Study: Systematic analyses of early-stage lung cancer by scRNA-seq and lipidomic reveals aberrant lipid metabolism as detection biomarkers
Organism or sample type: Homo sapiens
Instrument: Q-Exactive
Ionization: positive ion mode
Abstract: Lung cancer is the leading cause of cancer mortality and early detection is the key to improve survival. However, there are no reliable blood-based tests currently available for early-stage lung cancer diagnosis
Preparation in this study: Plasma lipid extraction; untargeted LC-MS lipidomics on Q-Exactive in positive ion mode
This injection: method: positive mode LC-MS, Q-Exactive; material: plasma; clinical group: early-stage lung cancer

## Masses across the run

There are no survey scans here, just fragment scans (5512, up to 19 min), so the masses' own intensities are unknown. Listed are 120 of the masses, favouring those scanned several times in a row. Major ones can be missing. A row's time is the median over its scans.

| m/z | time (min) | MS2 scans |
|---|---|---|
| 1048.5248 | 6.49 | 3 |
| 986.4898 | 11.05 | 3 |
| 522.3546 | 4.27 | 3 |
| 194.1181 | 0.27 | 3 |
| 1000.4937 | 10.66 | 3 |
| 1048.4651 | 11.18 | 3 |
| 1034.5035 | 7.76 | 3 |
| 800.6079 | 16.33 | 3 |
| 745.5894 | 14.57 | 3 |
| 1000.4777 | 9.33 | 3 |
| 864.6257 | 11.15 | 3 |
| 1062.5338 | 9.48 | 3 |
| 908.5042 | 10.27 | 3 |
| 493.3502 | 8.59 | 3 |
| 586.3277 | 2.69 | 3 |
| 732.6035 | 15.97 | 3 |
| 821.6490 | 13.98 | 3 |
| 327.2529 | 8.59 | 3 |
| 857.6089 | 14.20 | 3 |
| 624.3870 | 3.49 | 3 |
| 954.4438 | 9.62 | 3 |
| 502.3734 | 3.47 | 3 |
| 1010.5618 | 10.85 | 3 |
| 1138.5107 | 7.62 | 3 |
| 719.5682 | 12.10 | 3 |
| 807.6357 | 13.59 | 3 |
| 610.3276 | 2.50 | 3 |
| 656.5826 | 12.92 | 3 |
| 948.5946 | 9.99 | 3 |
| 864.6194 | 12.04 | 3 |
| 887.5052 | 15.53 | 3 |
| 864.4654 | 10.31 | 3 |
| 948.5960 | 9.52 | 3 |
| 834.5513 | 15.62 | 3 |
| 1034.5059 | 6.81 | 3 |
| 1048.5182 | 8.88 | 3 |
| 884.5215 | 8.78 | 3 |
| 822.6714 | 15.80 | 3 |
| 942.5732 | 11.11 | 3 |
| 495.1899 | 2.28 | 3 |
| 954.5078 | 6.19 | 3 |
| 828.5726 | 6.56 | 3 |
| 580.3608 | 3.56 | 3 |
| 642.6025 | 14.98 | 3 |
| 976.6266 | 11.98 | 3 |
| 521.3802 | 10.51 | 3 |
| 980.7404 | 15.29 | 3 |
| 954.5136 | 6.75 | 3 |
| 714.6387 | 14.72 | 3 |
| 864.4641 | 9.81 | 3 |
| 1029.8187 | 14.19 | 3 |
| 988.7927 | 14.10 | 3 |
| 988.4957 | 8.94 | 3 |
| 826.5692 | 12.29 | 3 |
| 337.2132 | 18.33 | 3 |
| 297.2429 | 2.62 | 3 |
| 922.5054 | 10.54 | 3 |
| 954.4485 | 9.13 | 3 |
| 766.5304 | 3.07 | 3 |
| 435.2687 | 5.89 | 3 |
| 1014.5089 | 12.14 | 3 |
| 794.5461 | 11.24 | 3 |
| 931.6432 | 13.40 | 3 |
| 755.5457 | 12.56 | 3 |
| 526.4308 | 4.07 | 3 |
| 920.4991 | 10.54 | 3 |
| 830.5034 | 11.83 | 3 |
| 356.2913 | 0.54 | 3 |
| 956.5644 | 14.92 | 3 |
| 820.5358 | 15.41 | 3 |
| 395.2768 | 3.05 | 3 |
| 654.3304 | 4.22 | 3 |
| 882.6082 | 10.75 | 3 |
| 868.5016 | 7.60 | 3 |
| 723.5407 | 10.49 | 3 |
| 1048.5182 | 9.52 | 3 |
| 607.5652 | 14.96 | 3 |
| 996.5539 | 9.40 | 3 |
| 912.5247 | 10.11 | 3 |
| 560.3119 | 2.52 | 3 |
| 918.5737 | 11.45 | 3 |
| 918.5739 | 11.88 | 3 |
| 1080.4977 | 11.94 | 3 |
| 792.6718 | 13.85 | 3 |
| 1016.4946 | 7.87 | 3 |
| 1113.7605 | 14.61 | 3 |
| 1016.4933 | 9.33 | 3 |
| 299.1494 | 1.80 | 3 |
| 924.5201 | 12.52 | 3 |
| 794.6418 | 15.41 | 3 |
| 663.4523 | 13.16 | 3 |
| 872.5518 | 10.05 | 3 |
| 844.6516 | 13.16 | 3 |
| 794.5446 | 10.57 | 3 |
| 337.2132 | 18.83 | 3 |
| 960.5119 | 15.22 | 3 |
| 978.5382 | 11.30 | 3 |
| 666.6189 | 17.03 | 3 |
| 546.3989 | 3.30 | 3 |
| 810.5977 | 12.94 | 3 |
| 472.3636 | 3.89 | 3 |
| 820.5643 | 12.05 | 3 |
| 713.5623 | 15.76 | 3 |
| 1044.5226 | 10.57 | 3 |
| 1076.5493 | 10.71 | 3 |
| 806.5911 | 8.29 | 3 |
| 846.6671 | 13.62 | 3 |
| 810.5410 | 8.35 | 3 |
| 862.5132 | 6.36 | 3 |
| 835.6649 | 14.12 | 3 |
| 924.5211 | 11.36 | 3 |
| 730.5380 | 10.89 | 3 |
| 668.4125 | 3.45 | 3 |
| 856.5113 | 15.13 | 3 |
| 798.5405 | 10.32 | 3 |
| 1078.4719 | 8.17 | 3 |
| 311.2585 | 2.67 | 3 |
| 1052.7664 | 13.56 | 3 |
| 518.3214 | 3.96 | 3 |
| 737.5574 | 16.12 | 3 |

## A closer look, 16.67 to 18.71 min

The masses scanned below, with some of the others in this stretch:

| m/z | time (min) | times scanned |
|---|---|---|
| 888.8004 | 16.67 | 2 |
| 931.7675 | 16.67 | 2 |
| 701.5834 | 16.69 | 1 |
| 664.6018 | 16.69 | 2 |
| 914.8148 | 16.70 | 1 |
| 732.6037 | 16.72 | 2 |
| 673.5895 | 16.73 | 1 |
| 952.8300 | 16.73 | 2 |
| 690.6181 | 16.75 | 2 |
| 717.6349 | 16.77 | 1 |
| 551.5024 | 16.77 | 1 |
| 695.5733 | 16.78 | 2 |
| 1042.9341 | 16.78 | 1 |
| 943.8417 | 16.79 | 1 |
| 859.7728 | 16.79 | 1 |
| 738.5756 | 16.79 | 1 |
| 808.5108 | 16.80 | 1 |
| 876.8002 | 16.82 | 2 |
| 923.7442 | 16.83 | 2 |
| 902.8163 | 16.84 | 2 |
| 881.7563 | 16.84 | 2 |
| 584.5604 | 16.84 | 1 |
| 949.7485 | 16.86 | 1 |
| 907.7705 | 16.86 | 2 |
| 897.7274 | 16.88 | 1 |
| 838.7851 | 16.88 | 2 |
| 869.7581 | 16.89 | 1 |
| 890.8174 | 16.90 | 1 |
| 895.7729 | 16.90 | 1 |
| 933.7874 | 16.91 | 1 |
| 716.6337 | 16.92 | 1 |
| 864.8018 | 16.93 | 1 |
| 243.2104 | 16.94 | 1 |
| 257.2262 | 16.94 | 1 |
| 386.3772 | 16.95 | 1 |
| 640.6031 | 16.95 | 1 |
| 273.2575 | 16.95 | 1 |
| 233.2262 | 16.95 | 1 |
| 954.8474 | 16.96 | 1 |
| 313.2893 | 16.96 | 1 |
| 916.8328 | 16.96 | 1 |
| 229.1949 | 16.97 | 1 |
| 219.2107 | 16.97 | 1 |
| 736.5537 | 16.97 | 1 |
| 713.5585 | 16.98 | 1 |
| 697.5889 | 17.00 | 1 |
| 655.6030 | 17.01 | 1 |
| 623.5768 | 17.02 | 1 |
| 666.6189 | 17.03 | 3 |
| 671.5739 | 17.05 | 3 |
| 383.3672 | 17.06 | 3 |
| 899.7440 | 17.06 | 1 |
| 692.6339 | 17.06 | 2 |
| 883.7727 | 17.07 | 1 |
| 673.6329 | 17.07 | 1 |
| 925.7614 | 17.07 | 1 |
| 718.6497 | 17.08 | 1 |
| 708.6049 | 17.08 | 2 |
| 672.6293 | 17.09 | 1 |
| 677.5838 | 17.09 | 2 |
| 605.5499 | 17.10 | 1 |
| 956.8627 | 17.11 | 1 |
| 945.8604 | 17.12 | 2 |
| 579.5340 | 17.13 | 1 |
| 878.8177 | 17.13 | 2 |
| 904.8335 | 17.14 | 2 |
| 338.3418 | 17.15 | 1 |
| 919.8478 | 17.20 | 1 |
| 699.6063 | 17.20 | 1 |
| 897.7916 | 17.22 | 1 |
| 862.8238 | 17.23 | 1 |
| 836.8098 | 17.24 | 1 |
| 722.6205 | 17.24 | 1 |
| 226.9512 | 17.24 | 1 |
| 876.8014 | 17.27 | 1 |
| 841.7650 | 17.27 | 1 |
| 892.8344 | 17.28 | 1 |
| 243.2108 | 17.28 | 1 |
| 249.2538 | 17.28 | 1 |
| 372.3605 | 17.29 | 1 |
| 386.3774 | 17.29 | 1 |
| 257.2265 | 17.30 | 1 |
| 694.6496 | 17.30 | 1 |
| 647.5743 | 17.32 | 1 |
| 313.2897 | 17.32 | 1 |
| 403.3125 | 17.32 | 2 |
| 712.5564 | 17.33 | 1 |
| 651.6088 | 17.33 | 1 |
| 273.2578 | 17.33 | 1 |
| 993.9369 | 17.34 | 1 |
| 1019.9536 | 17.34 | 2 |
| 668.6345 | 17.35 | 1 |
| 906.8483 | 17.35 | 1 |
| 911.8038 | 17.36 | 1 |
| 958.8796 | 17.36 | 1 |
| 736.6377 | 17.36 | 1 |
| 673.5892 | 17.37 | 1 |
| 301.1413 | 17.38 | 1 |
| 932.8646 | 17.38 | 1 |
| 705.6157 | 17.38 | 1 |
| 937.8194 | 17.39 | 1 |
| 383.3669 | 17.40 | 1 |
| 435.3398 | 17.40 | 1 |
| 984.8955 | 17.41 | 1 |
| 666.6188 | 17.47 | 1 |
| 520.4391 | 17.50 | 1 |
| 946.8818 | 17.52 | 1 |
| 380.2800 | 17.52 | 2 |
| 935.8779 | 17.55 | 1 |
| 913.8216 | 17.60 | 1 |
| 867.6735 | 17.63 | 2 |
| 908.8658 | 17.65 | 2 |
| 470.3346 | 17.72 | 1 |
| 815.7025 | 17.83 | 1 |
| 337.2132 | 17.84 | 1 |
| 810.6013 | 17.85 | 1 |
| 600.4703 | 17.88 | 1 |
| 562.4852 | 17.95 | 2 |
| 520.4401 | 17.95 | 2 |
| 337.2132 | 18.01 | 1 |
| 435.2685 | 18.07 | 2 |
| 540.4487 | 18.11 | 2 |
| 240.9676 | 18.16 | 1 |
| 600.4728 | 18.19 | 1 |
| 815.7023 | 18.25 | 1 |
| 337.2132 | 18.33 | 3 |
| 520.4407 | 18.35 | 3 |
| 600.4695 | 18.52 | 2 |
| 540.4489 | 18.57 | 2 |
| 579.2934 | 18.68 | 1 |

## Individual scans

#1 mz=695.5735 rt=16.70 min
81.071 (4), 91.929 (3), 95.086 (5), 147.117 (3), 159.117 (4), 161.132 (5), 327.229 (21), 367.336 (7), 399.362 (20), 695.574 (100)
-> A weak lead: CE 20:4, C47H76O2, [M+Na]+.
Peaks: 81.071 = C6H9+; 95.086 = C7H11+; 147.117 = C11H15+; 159.117 = C12H15+; 161.132 = C12H17+; 327.229 = C20H32NaO2+; 695.574 = C47H76NaO2+ precursor

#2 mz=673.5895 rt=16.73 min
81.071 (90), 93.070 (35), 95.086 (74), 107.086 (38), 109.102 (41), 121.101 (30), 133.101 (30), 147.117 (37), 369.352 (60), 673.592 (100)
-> Comes out with scan 1, and together they fit one molecule, C47H76O2, as [M+Na]+ there and [M+H]+ here. Probably CE 20:4, C47H76O2, as [M+H]+.
Peaks: 81.071 = C6H9+; 93.070 = C7H9+; 95.086 = C7H11+; 107.086 = C8H11+; 109.102 = C8H13+; 121.101 = C9H13+; 133.101 = C10H13+; 147.117 = C11H15+; 369.352 = C27H45+; 673.592 = C47H77O2+ precursor

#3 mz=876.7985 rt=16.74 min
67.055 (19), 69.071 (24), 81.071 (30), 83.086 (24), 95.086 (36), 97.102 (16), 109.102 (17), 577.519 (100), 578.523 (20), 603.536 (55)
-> [M+NH4]+ of TG 52:2, C55H102O6 (rule-based lipid annotation).
Peaks: 67.055 = C5H7+; 69.071 = C5H9+; 81.071 = C6H9+; 83.086 = C6H11+; 95.086 = C7H11+; 97.102 = C7H13+; 109.102 = C8H13+; 577.519 = C37H69O4+; 603.536 = C39H71O4+

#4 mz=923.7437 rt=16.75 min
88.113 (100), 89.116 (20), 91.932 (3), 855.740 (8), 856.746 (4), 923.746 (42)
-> Composition C57H104KO6+; not identified further. This ion alone may not settle the call. Some main peaks are unassigned, so the spectrum may be mixed.

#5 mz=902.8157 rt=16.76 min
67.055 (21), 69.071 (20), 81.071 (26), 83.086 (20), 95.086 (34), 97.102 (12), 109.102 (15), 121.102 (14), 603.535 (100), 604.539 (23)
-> Lipid: TG 54:3 (C57H104O6, [M+NH4]+). Sum composition; the individual chains are not resolved.
Peaks: 67.055 = C5H7+; 69.071 = C5H9+; 81.071 = C6H9+; 83.086 = C6H11+; 95.086 = C7H11+; 97.102 = C7H13+; 109.102 = C8H13+; 121.102 = C9H13+; 603.535 = C39H71O4+

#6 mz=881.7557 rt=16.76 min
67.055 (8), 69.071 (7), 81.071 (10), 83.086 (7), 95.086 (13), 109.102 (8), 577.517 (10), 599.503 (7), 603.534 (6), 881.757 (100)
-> Comes out with scan 3, and together they fit one molecule, C55H102O6, as [M+NH4]+ there and [M+Na]+ here. The ion is then C55H102NaO6+.
Peaks: 67.055 = C5H7+; 69.071 = C5H9+; 81.071 = C6H9+; 83.086 = C6H11+; 95.086 = C7H11+; 109.102 = C8H13+; 577.517 = C35H70NaO4+; 881.757 = C55H102NaO6+ precursor

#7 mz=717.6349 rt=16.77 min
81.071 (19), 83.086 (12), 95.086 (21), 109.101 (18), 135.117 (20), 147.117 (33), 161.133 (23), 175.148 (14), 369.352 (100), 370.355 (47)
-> A weak lead: CE 22:5, C49H78O2, [M+NH4]+. What was isolated is the M+1 isotope of that ion.

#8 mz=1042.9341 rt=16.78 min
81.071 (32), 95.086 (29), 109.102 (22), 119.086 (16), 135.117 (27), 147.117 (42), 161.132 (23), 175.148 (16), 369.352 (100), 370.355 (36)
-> By mass alone: 147.117 C11H15+, 135.117 C10H15+, 119.086 C9H11+, 109.102 C8H13+, 95.086 C7H11+, 81.071 C6H9+.

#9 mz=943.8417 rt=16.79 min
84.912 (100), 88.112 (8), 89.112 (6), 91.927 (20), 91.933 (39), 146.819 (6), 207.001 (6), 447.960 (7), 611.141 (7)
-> Best ion formula, uncertain: C59H111N2O6+. This ion alone may not settle the call. Some main peaks are unassigned, so the spectrum may be mixed.

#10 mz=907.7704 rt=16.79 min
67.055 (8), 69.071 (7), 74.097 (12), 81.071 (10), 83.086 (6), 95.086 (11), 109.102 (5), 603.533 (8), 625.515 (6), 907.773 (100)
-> Comes out with scan 5, and the two masses fit one molecule, C57H104O6, as [M+NH4]+ there and [M+Na]+ here. The ion is then C57H104NaO6+.
Peaks: 67.055 = C5H7+; 69.071 = C5H9+; 81.071 = C6H9+; 83.086 = C6H11+; 95.086 = C7H11+; 109.102 = C8H13+; 603.533 = C37H72NaO4+; 907.773 = C57H104NaO6+ precursor

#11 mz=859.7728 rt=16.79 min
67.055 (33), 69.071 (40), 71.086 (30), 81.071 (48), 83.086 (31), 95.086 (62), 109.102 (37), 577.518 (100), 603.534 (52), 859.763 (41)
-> Elutes with scan 3, and together they fit one molecule, C55H102O6, as [M+NH4]+ there and [M+H]+ here. That would make the ion C55H103O6+.
Peaks: 67.055 = C5H7+; 69.071 = C5H9+; 71.086 = C5H11+; 81.071 = C6H9+; 83.086 = C6H11+; 95.086 = C7H11+; 109.102 = C8H13+; 577.518 = C37H69O4+; 603.534 = C39H71O4+

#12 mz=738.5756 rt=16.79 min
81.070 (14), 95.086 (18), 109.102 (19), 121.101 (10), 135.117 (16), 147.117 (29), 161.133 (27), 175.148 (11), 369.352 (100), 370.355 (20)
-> By mass alone: 161.133 C12H17+, 147.117 C11H15+, 135.117 C10H15+, 121.101 C9H13+, 109.102 C8H13+, 95.086 C7H11+, 81.070 C6H9+.

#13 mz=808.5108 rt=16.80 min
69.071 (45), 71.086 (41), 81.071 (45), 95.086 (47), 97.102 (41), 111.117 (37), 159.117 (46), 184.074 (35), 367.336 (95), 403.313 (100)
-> By mass alone: 159.117 C12H15+, 111.117 C8H15+, 97.102 C7H13+, 95.086 C7H11+, 81.071 C6H9+, 71.086 C5H11+, 69.071 C5H9+.

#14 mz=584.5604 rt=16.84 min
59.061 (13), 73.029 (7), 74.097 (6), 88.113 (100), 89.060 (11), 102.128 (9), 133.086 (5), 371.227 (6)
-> By mass alone: 102.128 C6H16N+, 89.060 C4H9O2+, 88.113 C5H14N+, 74.097 C4H12N+, 73.029 C3H5O2+. Candidate ion formulas, none certain: C36H74NO4+, score 0.69.

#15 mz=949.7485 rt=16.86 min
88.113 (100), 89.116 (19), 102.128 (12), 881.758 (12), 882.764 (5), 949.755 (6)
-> By mass alone: 102.128 C6H16N+, 88.113 C5H14N+.

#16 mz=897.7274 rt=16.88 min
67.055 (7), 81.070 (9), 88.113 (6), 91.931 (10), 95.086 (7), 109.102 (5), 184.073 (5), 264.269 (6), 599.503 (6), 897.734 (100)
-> Comes out with scan 3, and the two masses fit one molecule, C55H102O6, as [M+NH4]+ there and [M+K]+ here. Going by this scan only: By mass alone: 109.102 C8H13+, 95.086 C7H11+, 88.113 C5H14N+, 81.070 C6H9+, 67.055 C5H7+.

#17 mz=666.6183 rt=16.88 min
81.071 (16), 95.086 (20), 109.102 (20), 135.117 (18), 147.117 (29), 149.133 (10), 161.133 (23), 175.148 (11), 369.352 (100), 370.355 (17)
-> cholesteryl ester; CE 18:2; C45H76O2; [M+NH4]+.
Peaks: 81.071 = C6H9+; 95.086 = C7H11+; 109.102 = C8H13+; 135.117 = C10H15+; 147.117 = C11H15+; 149.133 = C11H17+; 161.133 = C12H17+; 175.148 = C13H19+; 369.352 = C27H45+

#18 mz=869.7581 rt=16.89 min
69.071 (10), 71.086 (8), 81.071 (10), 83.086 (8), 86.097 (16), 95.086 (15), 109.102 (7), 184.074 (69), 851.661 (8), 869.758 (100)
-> By mass alone: 109.102 C8H13+, 95.086 C7H11+, 86.097 C5H12N+, 83.086 C6H11+, 81.071 C6H9+, 71.086 C5H11+, 69.071 C5H9+.

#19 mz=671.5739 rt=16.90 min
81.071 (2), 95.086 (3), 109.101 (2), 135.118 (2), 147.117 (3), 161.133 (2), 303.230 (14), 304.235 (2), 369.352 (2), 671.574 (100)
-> Appears at about the same time as scan 17, and the two masses fit one molecule, C45H76O2, as [M+NH4]+ there and [M+Na]+ here. A weak lead: CE 18:2, C45H76O2, [M+Na]+.
Peaks: 81.071 = C6H9+; 95.086 = C7H11+; 109.101 = C8H13+; 135.118 = C10H15+; 147.117 = C11H15+; 161.133 = C12H17+; 303.230 = C18H32NaO2+; 671.574 = C45H76NaO2+ precursor

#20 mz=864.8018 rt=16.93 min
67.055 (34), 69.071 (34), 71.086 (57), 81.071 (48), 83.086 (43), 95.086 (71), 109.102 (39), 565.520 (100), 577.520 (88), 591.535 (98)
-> Lipid: TG 51:1 (C54H102O6, [M+NH4]+).
Peaks: 67.055 = C5H7+; 69.071 = C5H9+; 71.086 = C5H11+; 81.071 = C6H9+; 83.086 = C6H11+; 95.086 = C7H11+; 109.102 = C8H13+; 565.520 = C36H69O4+; 577.520 = C37H69O4+; 591.535 = C38H71O4+

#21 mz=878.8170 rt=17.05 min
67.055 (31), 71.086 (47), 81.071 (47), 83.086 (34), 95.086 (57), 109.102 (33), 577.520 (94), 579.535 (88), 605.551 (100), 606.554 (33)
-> triacylglycerol; TG 52:1; C55H104O6; [M+NH4]+.
Peaks: 67.055 = C5H7+; 71.086 = C5H11+; 81.071 = C6H9+; 83.086 = C6H11+; 95.086 = C7H11+; 109.102 = C8H13+; 577.520 = C37H69O4+; 579.535 = C37H71O4+; 605.551 = C39H73O4+

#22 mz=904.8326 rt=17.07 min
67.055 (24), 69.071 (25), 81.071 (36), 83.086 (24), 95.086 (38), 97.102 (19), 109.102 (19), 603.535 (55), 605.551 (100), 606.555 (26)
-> triacylglycerol; TG 54:2; C57H106O6; [M+NH4]+.
Peaks: 67.055 = C5H7+; 69.071 = C5H9+; 81.071 = C6H9+; 83.086 = C6H11+; 95.086 = C7H11+; 97.102 = C7H13+; 109.102 = C8H13+; 603.535 = C39H71O4+; 605.551 = C39H73O4+

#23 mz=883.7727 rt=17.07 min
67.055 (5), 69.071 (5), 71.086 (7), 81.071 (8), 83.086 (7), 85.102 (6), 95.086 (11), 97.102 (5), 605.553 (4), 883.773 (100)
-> Appears at about the same time as scan 21, and together they fit one molecule, C55H104O6, as [M+NH4]+ there and [M+Na]+ here. That would make the ion C55H104NaO6+.
Peaks: 67.055 = C5H7+; 69.071 = C5H9+; 71.086 = C5H11+; 81.071 = C6H9+; 83.086 = C6H11+; 85.102 = C6H13+; 95.086 = C7H11+; 97.102 = C7H13+; 883.773 = C55H104NaO6+ precursor

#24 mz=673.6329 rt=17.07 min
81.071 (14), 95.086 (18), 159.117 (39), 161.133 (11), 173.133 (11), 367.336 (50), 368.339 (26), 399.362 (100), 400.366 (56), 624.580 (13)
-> Likely formula C44H78O3 ([M+NH4]+, ion C44H82NO3+). Class: Steroids and steroid derivatives. What was isolated is the M+1 isotope of that ion.

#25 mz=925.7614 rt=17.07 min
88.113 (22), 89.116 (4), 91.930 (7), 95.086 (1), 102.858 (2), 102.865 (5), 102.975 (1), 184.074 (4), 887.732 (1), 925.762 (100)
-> Comes out with scan 22, and together they fit one molecule, C57H106O6, as [M+NH4]+ there and [M+K]+ here. That would make the ion C57H106KO6+.

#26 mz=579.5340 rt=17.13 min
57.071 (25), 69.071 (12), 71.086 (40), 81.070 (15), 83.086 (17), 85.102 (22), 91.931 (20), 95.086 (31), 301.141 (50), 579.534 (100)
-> Composition C37H71O4+; not identified further. Class: Glycerolipids.
Peaks: 57.071 = C4H9+; 69.071 = C5H9+; 71.086 = C5H11+; 81.070 = C6H9+; 83.086 = C6H11+; 85.102 = C6H13+; 95.086 = C7H11+; 579.534 = C37H71O4+ precursor

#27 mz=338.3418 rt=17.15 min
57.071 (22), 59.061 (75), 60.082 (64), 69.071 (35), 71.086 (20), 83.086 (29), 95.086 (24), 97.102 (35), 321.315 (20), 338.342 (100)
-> Likely formula C22H43NO ([M+H]+, ion C22H44NO+).
Peaks: 57.071 = C4H9+; 60.082 = C3H10N+; 69.071 = C5H9+; 71.086 = C5H11+; 83.086 = C6H11+; 95.086 = C7H11+; 97.102 = C7H13+; 321.315 = C22H41O+; 338.342 = C22H44NO+ precursor

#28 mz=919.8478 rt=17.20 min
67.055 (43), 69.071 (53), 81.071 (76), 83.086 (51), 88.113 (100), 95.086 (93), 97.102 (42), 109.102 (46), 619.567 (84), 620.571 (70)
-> Best ion formula, uncertain: C57H111N2O6+. This ion alone may not settle the call.
Peaks: 67.055 = C5H7+; 69.071 = C5H9+; 81.071 = C6H9+; 83.086 = C6H11+; 88.113 = C5H14N+; 95.086 = C7H11+; 97.102 = C7H13+; 109.102 = C8H13+

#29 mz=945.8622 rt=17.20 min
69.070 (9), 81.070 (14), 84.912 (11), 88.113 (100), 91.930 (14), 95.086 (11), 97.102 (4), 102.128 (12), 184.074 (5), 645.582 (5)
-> Composition C60H114NO6+; not identified further. Class: Glycerolipids. What was isolated is the M+1 isotope of that ion.

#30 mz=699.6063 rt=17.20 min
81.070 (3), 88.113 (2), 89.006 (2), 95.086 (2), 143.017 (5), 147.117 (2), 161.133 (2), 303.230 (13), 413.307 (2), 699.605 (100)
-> Likely formula C47H80O2 ([M+Na]+, ion C47H80NaO2+). Class: Steroids and steroid derivatives.
Peaks: 81.070 = C6H9+; 95.086 = C7H11+; 147.117 = C11H15+; 161.133 = C12H17+; 303.230 = C18H32NaO2+; 699.605 = C47H80NaO2+ precursor

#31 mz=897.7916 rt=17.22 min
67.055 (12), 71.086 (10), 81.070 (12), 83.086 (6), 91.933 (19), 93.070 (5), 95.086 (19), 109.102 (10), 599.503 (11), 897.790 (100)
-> Best ion formula, uncertain: C56H106NaO6+.
Peaks: 67.055 = C5H7+; 71.086 = C5H11+; 81.070 = C6H9+; 83.086 = C6H11+; 93.070 = C7H9+; 95.086 = C7H11+; 109.102 = C8H13+; 599.503 = C37H68NaO4+; 897.790 = C56H106NaO6+ precursor

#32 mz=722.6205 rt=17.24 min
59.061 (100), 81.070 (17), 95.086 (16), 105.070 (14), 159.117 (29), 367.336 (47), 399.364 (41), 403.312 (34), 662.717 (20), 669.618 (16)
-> By mass alone: 159.117 C12H15+, 105.070 C8H9+, 95.086 C7H11+, 81.070 C6H9+, 59.061 C2H7N2+.

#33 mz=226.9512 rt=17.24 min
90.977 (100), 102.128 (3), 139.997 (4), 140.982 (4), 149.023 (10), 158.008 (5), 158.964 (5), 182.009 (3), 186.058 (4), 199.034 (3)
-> Reads as salt cluster ion. This scan alone may not settle the call.

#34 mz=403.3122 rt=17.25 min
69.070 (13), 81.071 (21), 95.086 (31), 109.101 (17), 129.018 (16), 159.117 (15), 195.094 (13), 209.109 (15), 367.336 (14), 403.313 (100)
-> Precursor loses HCl to 367.336. By mass alone: 159.117 C12H15+, 109.101 C8H13+, 95.086 C7H11+, 81.071 C6H9+, 69.070 C5H9+.

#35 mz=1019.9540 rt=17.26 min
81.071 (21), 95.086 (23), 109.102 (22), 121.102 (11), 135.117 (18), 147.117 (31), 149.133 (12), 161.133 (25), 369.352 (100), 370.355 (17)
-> By mass alone: 161.133 C12H17+, 149.133 C11H17+, 147.117 C11H15+, 135.117 C10H15+, 121.102 C9H13+, 109.102 C8H13+, 95.086 C7H11+, 81.071 C6H9+.

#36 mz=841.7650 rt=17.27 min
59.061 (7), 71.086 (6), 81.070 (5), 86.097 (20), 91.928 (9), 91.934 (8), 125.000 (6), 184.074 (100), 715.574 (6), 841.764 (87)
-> By mass alone: 86.097 C5H12N+, 71.086 C5H11+, 59.061 C2H7N2+.

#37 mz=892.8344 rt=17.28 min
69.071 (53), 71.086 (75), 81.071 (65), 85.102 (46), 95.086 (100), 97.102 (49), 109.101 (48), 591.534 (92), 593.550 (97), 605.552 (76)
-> triacylglycerol; TG 53:1; C56H106O6; [M+NH4]+.
Peaks: 69.071 = C5H9+; 71.086 = C5H11+; 81.071 = C6H9+; 85.102 = C6H13+; 95.086 = C7H11+; 97.102 = C7H13+; 109.101 = C8H13+; 591.534 = C38H71O4+; 593.550 = C38H73O4+; 605.552 = C39H73O4+

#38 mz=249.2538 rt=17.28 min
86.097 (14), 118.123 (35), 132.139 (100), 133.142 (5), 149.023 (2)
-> By mass alone: 132.139 C7H18NO+, 118.123 C6H16NO+.

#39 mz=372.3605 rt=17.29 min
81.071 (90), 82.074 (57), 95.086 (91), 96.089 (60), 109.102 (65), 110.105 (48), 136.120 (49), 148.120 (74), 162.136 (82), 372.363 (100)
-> By mass alone: 109.102 C8H13+, 95.086 C7H11+, 81.071 C6H9+.

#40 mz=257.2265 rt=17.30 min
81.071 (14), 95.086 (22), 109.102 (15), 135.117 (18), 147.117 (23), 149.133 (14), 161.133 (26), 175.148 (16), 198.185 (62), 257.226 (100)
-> Composition C19H29+; not identified further.
Possible structures (probability): CC12C=CCC1C1CC=C3CCCCC3(C)C1CC2 as [M+H]+ (0.21); Androstenol, CC12C=CCC1C1CCC3CC(O)CCC3(C)C1CC2 as [M+H-H2O]+ (0.07); Androstane-3,17-diol, CC12CCC3C(CCC4CC(O)CCC43C)C1CCC2O as [M+H-2H2O]+ (0.06); CC12CCCC=C1CCC1C2CCC2(C)C(O)CCC12 as [M+H-H2O]+ (0.04); not listed (0.62)
Peaks: 81.071 = C6H9+; 95.086 = C7H11+; 109.102 = C8H13+; 135.117 = C10H15+; 147.117 = C11H15+; 149.133 = C11H17+; 161.133 = C12H17+; 175.148 = C13H19+; 257.226 = C19H29+ precursor

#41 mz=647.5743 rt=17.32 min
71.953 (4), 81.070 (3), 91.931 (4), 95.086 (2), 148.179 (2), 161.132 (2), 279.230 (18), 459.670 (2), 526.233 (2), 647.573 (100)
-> Likely Cholesteryl palmitate, CCCCCCCCCCCCCCCC(=O)OC1CCC2(C)C(=CCC3C2CCC2(C)C(C(C)CCCC(C)C)CCC32)C1 or a close isomer (C43H76O2, [M+Na]+). Class: Steroids and steroid derivatives. This scan alone may not settle the call.
Possible structures for C43H76O2 [M+Na]+ (probability): Cholesteryl palmitate, CCCCCCCCCCCCCCCC(=O)OC1CCC2(C)C(=CCC3C2CCC2(C)C(C(C)CCCC(C)C)CCC32)C1 (0.41); CCCCCCCCCCCCCCCC(=O)OC=C(C)CCCC(C)C1CCC2C3CCC4CCCCC4(C)C3CCC12C (0.08); CCCCCCCCCCCCCCCC(=O)OCC12CCCCC1=CCC1C2CCC2(C)C(C(C)CCCC(C)C)CCC12 (0.04); not listed (0.47)
Peaks: 81.070 = C6H9+; 95.086 = C7H11+; 161.132 = C12H17+; 279.230 = C16H32NaO2+; 647.573 = C43H76NaO2+ precursor

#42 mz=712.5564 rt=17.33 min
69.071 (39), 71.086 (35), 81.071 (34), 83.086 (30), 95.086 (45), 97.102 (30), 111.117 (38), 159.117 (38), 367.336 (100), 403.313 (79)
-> By mass alone: 159.117 C12H15+, 111.117 C8H15+, 97.102 C7H13+, 95.086 C7H11+, 83.086 C6H11+, 81.071 C6H9+, 71.086 C5H11+, 69.071 C5H9+.

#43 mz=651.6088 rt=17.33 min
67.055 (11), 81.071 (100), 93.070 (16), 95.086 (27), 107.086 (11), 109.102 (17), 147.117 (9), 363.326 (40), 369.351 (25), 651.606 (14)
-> A weak lead: CE 18:1, C45H78O2, [M+H]+.
Peaks: 67.055 = C5H7+; 81.071 = C6H9+; 93.070 = C7H9+; 95.086 = C7H11+; 107.086 = C8H11+; 109.102 = C8H13+; 147.117 = C11H15+; 363.326 = C24H43O2+; 369.351 = C27H45+; 651.606 = C45H79O2+ precursor

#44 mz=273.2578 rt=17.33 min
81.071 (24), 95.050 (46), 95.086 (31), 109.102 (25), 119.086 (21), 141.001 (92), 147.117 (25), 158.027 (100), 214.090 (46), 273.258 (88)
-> Best ion formula, uncertain: C20H33+.
Peaks: 81.071 = C6H9+; 95.086 = C7H11+; 109.102 = C8H13+; 119.086 = C9H11+; 147.117 = C11H15+; 273.258 = C20H33+ precursor

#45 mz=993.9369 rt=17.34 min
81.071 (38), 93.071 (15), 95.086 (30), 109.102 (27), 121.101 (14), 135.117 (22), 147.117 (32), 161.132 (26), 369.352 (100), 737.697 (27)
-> By mass alone: 161.132 C12H17+, 147.117 C11H15+, 135.117 C10H15+, 121.101 C9H13+, 109.102 C8H13+, 95.086 C7H11+, 93.071 C7H9+, 81.071 C6H9+.

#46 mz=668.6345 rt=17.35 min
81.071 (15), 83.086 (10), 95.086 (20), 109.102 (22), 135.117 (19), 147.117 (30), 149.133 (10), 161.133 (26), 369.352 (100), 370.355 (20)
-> Appears at about the same time as scan 43, and the two masses fit one molecule, C45H78O2, as [M+H]+ there and [M+NH4]+ here. Fragments are those of a cholesteryl ester. Mass fits CE 18:1, C45H78O2, as [M+NH4]+.
Peaks: 81.071 = C6H9+; 83.086 = C6H11+; 95.086 = C7H11+; 109.102 = C8H13+; 135.117 = C10H15+; 147.117 = C11H15+; 149.133 = C11H17+; 161.133 = C12H17+; 369.352 = C27H45+

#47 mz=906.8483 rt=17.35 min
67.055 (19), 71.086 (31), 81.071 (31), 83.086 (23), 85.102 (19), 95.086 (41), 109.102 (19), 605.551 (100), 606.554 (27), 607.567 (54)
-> triacylglycerol; TG 54:1; C57H108O6; [M+NH4]+.
Peaks: 67.055 = C5H7+; 71.086 = C5H11+; 81.071 = C6H9+; 83.086 = C6H11+; 85.102 = C6H13+; 95.086 = C7H11+; 109.102 = C8H13+; 605.551 = C39H73O4+; 607.567 = C39H75O4+

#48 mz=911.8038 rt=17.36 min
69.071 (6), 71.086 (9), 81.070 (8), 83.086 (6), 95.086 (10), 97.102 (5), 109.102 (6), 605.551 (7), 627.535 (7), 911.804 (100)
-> Elutes with scan 47, and together they fit one molecule, C57H108O6, as [M+NH4]+ there and [M+Na]+ here. So this ion is probably C57H108NaO6+.
Peaks: 69.071 = C5H9+; 71.086 = C5H11+; 81.070 = C6H9+; 83.086 = C6H11+; 95.086 = C7H11+; 97.102 = C7H13+; 109.102 = C8H13+; 627.535 = C39H72NaO4+; 911.804 = C57H108NaO6+ precursor

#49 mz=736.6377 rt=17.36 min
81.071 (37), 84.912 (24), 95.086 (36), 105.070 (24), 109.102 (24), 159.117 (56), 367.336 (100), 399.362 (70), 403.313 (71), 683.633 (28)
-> By mass alone: 159.117 C12H15+, 109.102 C8H13+, 105.070 C8H9+, 95.086 C7H11+, 81.071 C6H9+. Candidate ion formulas, none certain: C45H87NO4P+, score 0.12.

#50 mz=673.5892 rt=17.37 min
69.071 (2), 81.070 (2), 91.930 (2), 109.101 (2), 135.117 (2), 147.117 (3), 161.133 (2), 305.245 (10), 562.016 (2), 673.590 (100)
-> Elutes with scan 46, and together they fit one molecule, C45H78O2, as [M+NH4]+ there and [M+Na]+ here. A weak lead: CE 18:1, C45H78O2, [M+Na]+.
Peaks: 69.071 = C5H9+; 81.070 = C6H9+; 109.101 = C8H13+; 135.117 = C10H15+; 147.117 = C11H15+; 161.133 = C12H17+; 305.245 = C18H34NaO2+; 673.590 = C45H78NaO2+ precursor

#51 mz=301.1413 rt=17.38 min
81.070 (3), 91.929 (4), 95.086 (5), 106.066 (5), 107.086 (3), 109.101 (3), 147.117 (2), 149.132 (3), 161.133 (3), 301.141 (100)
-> Best ion formula, uncertain: C16H22NaO4+.
Peaks: 81.070 = C6H9+; 95.086 = C7H11+; 107.086 = C8H11+; 109.101 = C8H13+; 147.117 = C11H15+; 149.132 = C11H17+; 161.133 = C12H17+; 301.141 = C16H22NaO4+ precursor

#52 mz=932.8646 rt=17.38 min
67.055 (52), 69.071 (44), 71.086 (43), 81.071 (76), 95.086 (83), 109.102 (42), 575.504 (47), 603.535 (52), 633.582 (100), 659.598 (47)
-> Lipid: TG 56:2 (C59H110O6, [M+NH4]+).
Peaks: 67.055 = C5H7+; 69.071 = C5H9+; 71.086 = C5H11+; 81.071 = C6H9+; 95.086 = C7H11+; 109.102 = C8H13+; 575.504 = C37H67O4+; 603.535 = C39H71O4+; 633.582 = C41H77O4+; 659.598 = C43H79O4+

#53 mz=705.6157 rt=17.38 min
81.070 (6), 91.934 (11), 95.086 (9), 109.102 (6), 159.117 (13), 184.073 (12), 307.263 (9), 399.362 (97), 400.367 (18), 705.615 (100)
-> Best ion formula, uncertain: C46H82NaO3+.
Peaks: 81.070 = C6H9+; 95.086 = C7H11+; 109.102 = C8H13+; 159.117 = C12H15+; 307.263 = C18H36NaO2+; 705.615 = C46H82NaO3+ precursor

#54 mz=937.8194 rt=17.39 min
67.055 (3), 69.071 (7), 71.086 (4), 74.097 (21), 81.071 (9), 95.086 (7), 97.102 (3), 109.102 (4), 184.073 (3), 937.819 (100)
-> Appears at about the same time as scan 52, and the two masses fit one molecule, C59H110O6, as [M+NH4]+ there and [M+Na]+ here. That would make the ion C59H110NaO6+.
Peaks: 67.055 = C5H7+; 69.071 = C5H9+; 71.086 = C5H11+; 81.071 = C6H9+; 95.086 = C7H11+; 97.102 = C7H13+; 109.102 = C8H13+; 937.819 = C59H110NaO6+ precursor

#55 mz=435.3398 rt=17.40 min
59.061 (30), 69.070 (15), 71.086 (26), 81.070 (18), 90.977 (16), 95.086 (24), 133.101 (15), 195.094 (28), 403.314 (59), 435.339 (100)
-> By mass alone: 133.101 C10H13+, 95.086 C7H11+, 81.070 C6H9+, 71.086 C5H11+, 69.070 C5H9+, 59.061 C2H7N2+.

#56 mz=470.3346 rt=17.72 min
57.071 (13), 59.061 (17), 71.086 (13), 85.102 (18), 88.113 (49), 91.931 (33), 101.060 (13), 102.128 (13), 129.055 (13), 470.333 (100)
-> By mass alone: 102.128 C6H16N+, 88.113 C5H14N+, 85.102 C6H13+, 71.086 C5H11+, 59.061 C2H7N2+, 57.071 C4H9+.

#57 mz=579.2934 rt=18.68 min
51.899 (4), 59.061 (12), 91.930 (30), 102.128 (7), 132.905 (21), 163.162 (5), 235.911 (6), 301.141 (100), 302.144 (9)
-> Best ion formula, uncertain: C32H44NaO8+.
Peaks: 301.141 = C16H22NaO4+

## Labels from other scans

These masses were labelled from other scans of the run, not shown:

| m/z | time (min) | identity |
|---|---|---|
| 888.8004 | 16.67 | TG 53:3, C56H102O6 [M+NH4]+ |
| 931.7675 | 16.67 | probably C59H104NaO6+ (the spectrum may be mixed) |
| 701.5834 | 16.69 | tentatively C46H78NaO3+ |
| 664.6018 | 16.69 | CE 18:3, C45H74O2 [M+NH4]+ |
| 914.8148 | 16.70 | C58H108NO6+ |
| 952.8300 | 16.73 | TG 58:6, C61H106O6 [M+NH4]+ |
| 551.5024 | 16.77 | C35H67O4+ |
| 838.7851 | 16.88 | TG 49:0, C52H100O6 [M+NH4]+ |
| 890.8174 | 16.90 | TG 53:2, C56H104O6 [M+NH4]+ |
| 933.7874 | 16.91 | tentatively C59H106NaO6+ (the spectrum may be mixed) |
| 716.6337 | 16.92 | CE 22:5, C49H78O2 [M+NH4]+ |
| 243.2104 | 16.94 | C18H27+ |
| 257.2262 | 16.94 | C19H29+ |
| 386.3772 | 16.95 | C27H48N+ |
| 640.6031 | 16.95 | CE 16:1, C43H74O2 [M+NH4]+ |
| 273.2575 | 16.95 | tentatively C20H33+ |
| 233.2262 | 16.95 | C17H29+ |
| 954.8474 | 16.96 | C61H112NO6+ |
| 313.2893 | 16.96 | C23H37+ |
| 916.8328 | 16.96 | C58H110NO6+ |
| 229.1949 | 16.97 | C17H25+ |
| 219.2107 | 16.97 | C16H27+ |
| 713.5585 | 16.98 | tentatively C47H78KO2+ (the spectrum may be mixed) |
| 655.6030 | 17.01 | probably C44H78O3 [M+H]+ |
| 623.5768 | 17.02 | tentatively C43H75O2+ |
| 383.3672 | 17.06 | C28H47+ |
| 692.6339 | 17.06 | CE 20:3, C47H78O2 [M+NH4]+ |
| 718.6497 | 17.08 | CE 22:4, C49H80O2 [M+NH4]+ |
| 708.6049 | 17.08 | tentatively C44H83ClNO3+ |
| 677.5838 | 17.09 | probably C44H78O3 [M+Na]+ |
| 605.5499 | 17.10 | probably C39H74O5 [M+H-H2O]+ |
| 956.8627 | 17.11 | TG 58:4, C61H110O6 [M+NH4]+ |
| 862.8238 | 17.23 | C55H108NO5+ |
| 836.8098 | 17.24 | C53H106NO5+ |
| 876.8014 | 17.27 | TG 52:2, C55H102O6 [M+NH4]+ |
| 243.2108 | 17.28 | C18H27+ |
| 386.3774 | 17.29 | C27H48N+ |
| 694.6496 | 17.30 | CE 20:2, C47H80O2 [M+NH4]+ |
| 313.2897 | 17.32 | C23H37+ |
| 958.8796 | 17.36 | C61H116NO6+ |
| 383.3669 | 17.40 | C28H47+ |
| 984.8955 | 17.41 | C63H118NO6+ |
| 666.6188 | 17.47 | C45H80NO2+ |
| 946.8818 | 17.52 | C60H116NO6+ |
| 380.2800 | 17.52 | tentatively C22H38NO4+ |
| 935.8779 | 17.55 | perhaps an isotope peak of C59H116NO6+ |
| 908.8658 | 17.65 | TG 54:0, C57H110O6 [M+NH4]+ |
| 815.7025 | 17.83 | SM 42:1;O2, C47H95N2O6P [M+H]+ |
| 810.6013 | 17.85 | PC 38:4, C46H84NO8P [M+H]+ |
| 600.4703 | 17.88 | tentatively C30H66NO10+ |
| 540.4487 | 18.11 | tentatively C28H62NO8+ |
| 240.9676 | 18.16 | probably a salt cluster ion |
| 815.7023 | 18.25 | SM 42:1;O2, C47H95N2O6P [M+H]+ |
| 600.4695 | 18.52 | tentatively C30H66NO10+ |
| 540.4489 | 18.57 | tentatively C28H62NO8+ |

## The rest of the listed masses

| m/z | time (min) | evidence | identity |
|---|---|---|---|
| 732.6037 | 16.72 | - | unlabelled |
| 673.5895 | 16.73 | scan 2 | likely CE 20:4, C47H76O2 [M+H]+ |
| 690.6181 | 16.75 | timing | probably [M+NH4]+ of the molecule that gives 673.5895 (likely CE 20:4) |
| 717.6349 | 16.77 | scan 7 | perhaps an isotope peak of C49H82NO2+ |
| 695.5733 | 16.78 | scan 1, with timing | probably [M+Na]+ of the molecule that gives 673.5895 (likely CE 20:4) |
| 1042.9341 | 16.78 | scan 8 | unlabelled |
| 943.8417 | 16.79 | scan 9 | tentatively C59H111N2O6+ (the spectrum may be mixed) |
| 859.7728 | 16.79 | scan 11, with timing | probably [M+H]+ of the molecule that gives 876.8002 (TG 52:2) |
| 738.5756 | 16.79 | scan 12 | unlabelled |
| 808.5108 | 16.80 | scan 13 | unlabelled |
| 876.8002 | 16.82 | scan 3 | TG 52:2, C55H102O6 [M+NH4]+ |
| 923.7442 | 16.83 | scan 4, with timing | probably [M+K]+ of the molecule that gives 902.8163 (TG 54:3) |
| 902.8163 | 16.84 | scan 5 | TG 54:3, C57H104O6 [M+NH4]+ |
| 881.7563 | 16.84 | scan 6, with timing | probably [M+Na]+ of the molecule that gives 876.8002 (TG 52:2) |
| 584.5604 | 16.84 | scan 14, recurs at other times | unlabelled (perhaps background, or a peak's tail) |
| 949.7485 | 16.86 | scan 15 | unlabelled |
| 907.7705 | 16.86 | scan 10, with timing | probably [M+Na]+ of the molecule that gives 902.8163 (TG 54:3) |
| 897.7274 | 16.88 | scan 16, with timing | probably [M+K]+ of the molecule that gives 876.8002 (TG 52:2) |
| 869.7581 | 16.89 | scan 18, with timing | probably [M+Na]+ of the molecule that gives 864.8018 (TG 51:1) |
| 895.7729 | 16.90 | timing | probably [M+Na]+ of the molecule that gives 890.8174 (TG 53:2) |
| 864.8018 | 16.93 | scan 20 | TG 51:1, C54H102O6 [M+NH4]+ |
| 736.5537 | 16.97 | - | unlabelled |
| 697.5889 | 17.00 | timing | probably [M+Na]+ of the molecule that gives 692.6339 (CE 20:3) |
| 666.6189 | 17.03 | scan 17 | CE 18:2, C45H76O2 [M+NH4]+ |
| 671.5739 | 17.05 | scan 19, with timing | probably [M+Na]+ of the molecule that gives 666.6189 (CE 18:2) |
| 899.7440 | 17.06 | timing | probably [M+K]+ of the molecule that gives 878.8177 (TG 52:1) |
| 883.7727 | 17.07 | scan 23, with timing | probably [M+Na]+ of the molecule that gives 878.8177 (TG 52:1) |
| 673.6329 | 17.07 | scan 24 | perhaps an isotope peak of C44H82NO3+ |
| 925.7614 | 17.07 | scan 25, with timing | probably [M+K]+ of the molecule that gives 904.8335 (TG 54:2) |
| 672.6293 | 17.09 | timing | probably [M+NH4]+ of the molecule that gives 655.6030 (C44H78O3) |
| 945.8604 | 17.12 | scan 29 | perhaps an isotope peak of C60H114NO6+ |
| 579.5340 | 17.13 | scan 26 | C37H71O4+ |
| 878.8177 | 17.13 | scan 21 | TG 52:1, C55H104O6 [M+NH4]+ |
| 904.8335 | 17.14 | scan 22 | TG 54:2, C57H106O6 [M+NH4]+ |
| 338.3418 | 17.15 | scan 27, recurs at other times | probably C22H43NO [M+H]+ (perhaps background, or a peak's tail) |
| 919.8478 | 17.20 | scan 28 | tentatively C57H111N2O6+ |
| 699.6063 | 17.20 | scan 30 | probably C47H80O2 [M+Na]+ |
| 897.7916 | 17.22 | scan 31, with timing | probably [M+Na]+ of the molecule that gives 892.8344 (TG 53:1) |
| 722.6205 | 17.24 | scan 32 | unlabelled |
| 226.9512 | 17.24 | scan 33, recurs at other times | probably a salt cluster ion (perhaps background, or a peak's tail) |
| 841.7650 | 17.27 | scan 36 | unlabelled |
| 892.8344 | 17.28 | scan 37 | TG 53:1, C56H106O6 [M+NH4]+ |
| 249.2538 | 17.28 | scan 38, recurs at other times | unlabelled (perhaps background, or a peak's tail) |
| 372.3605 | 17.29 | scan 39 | unlabelled |
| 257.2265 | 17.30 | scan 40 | C19H29+ |
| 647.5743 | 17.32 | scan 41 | likely Cholesteryl palmitate or an isomer, C43H76O2 [M+Na]+ |
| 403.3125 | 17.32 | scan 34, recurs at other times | unlabelled (perhaps background, or a peak's tail) |
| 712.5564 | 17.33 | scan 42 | unlabelled |
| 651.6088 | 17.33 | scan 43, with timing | probably [M+H]+ of the molecule that gives 668.6345 (CE 18:1) |
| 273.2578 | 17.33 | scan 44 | tentatively C20H33+ |
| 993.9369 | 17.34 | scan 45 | unlabelled |
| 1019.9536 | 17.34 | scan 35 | unlabelled |
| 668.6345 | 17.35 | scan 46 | CE 18:1, C45H78O2 [M+NH4]+ |
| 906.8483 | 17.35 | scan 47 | TG 54:1, C57H108O6 [M+NH4]+ |
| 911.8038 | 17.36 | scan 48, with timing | probably [M+Na]+ of the molecule that gives 906.8483 (TG 54:1) |
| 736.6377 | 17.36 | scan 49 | unlabelled |
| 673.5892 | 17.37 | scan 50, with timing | probably [M+Na]+ of the molecule that gives 668.6345 (CE 18:1) |
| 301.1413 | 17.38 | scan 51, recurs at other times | tentatively C16H22NaO4+ (perhaps background, or a peak's tail) |
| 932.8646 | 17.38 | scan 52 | TG 56:2, C59H110O6 [M+NH4]+ |
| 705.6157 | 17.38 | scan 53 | tentatively C46H82NaO3+ |
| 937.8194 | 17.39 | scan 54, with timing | probably [M+Na]+ of the molecule that gives 932.8646 (TG 56:2) |
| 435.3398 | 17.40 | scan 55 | unlabelled |
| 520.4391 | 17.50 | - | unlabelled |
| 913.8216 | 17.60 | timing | probably [M+Na]+ of the molecule that gives 908.8658 (TG 54:0) |
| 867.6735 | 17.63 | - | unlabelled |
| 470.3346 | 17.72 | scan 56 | unlabelled |
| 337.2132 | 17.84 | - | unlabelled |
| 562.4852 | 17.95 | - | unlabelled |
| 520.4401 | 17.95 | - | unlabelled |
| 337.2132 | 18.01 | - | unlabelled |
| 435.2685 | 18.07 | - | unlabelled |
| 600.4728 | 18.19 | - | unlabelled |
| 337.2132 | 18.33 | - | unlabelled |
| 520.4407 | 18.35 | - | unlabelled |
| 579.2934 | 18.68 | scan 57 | tentatively C32H44NaO8+ |

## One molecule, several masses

- At 16.73 min, 3 masses probably come from one molecule, likely CE 20:4 (C47H76O2): 673.5895 [M+H]+, 695.5733 [M+Na]+ and 690.6181 [M+NH4]+.
- At 16.82 min, 4 masses probably come from one molecule, TG 52:2 (C55H102O6): 876.8002 [M+NH4]+, 859.7728 [M+H]+, 881.7563 [M+Na]+ and 897.7274 [M+K]+.
- At 16.84 min, 3 masses probably come from one molecule, TG 54:3 (C57H104O6): 902.8163 [M+NH4]+, 907.7705 [M+Na]+ and 923.7442 [M+K]+.
- At 16.90 min, 2 masses probably come from one molecule, TG 53:2 (C56H104O6): 890.8174 [M+NH4]+ and 895.7729 [M+Na]+.
- At 16.93 min, 2 masses probably come from one molecule, TG 51:1 (C54H102O6): 864.8018 [M+NH4]+ and 869.7581 [M+Na]+.
- At 17.01 min, 2 masses probably come from one molecule, C44H78O3: 655.6030 [M+H]+ and 672.6293 [M+NH4]+.
- At 17.03 min, 2 masses probably come from one molecule, CE 18:2 (C45H76O2): 666.6189 [M+NH4]+ and 671.5739 [M+Na]+.
- At 17.06 min, 2 masses probably come from one molecule, CE 20:3 (C47H78O2): 692.6339 [M+NH4]+ and 697.5889 [M+Na]+.
- At 17.13 min, 3 masses probably come from one molecule, TG 52:1 (C55H104O6): 878.8177 [M+NH4]+, 883.7727 [M+Na]+ and 899.7440 [M+K]+.
- At 17.14 min, 2 masses probably come from one molecule, TG 54:2 (C57H106O6): 904.8335 [M+NH4]+ and 925.7614 [M+K]+.
- At 17.28 min, 2 masses probably come from one molecule, TG 53:1 (C56H106O6): 892.8344 [M+NH4]+ and 897.7916 [M+Na]+.
- At 17.35 min, 3 masses probably come from one molecule, CE 18:1 (C45H78O2): 668.6345 [M+NH4]+, 651.6088 [M+H]+ and 673.5892 [M+Na]+.
- At 17.35 min, 2 masses probably come from one molecule, TG 54:1 (C57H108O6): 906.8483 [M+NH4]+ and 911.8038 [M+Na]+.
- At 17.38 min, 2 masses probably come from one molecule, TG 56:2 (C59H110O6): 932.8646 [M+NH4]+ and 937.8194 [M+Na]+.
- At 17.65 min, 2 masses probably come from one molecule, TG 54:0 (C57H110O6): 908.8658 [M+NH4]+ and 913.8216 [M+Na]+.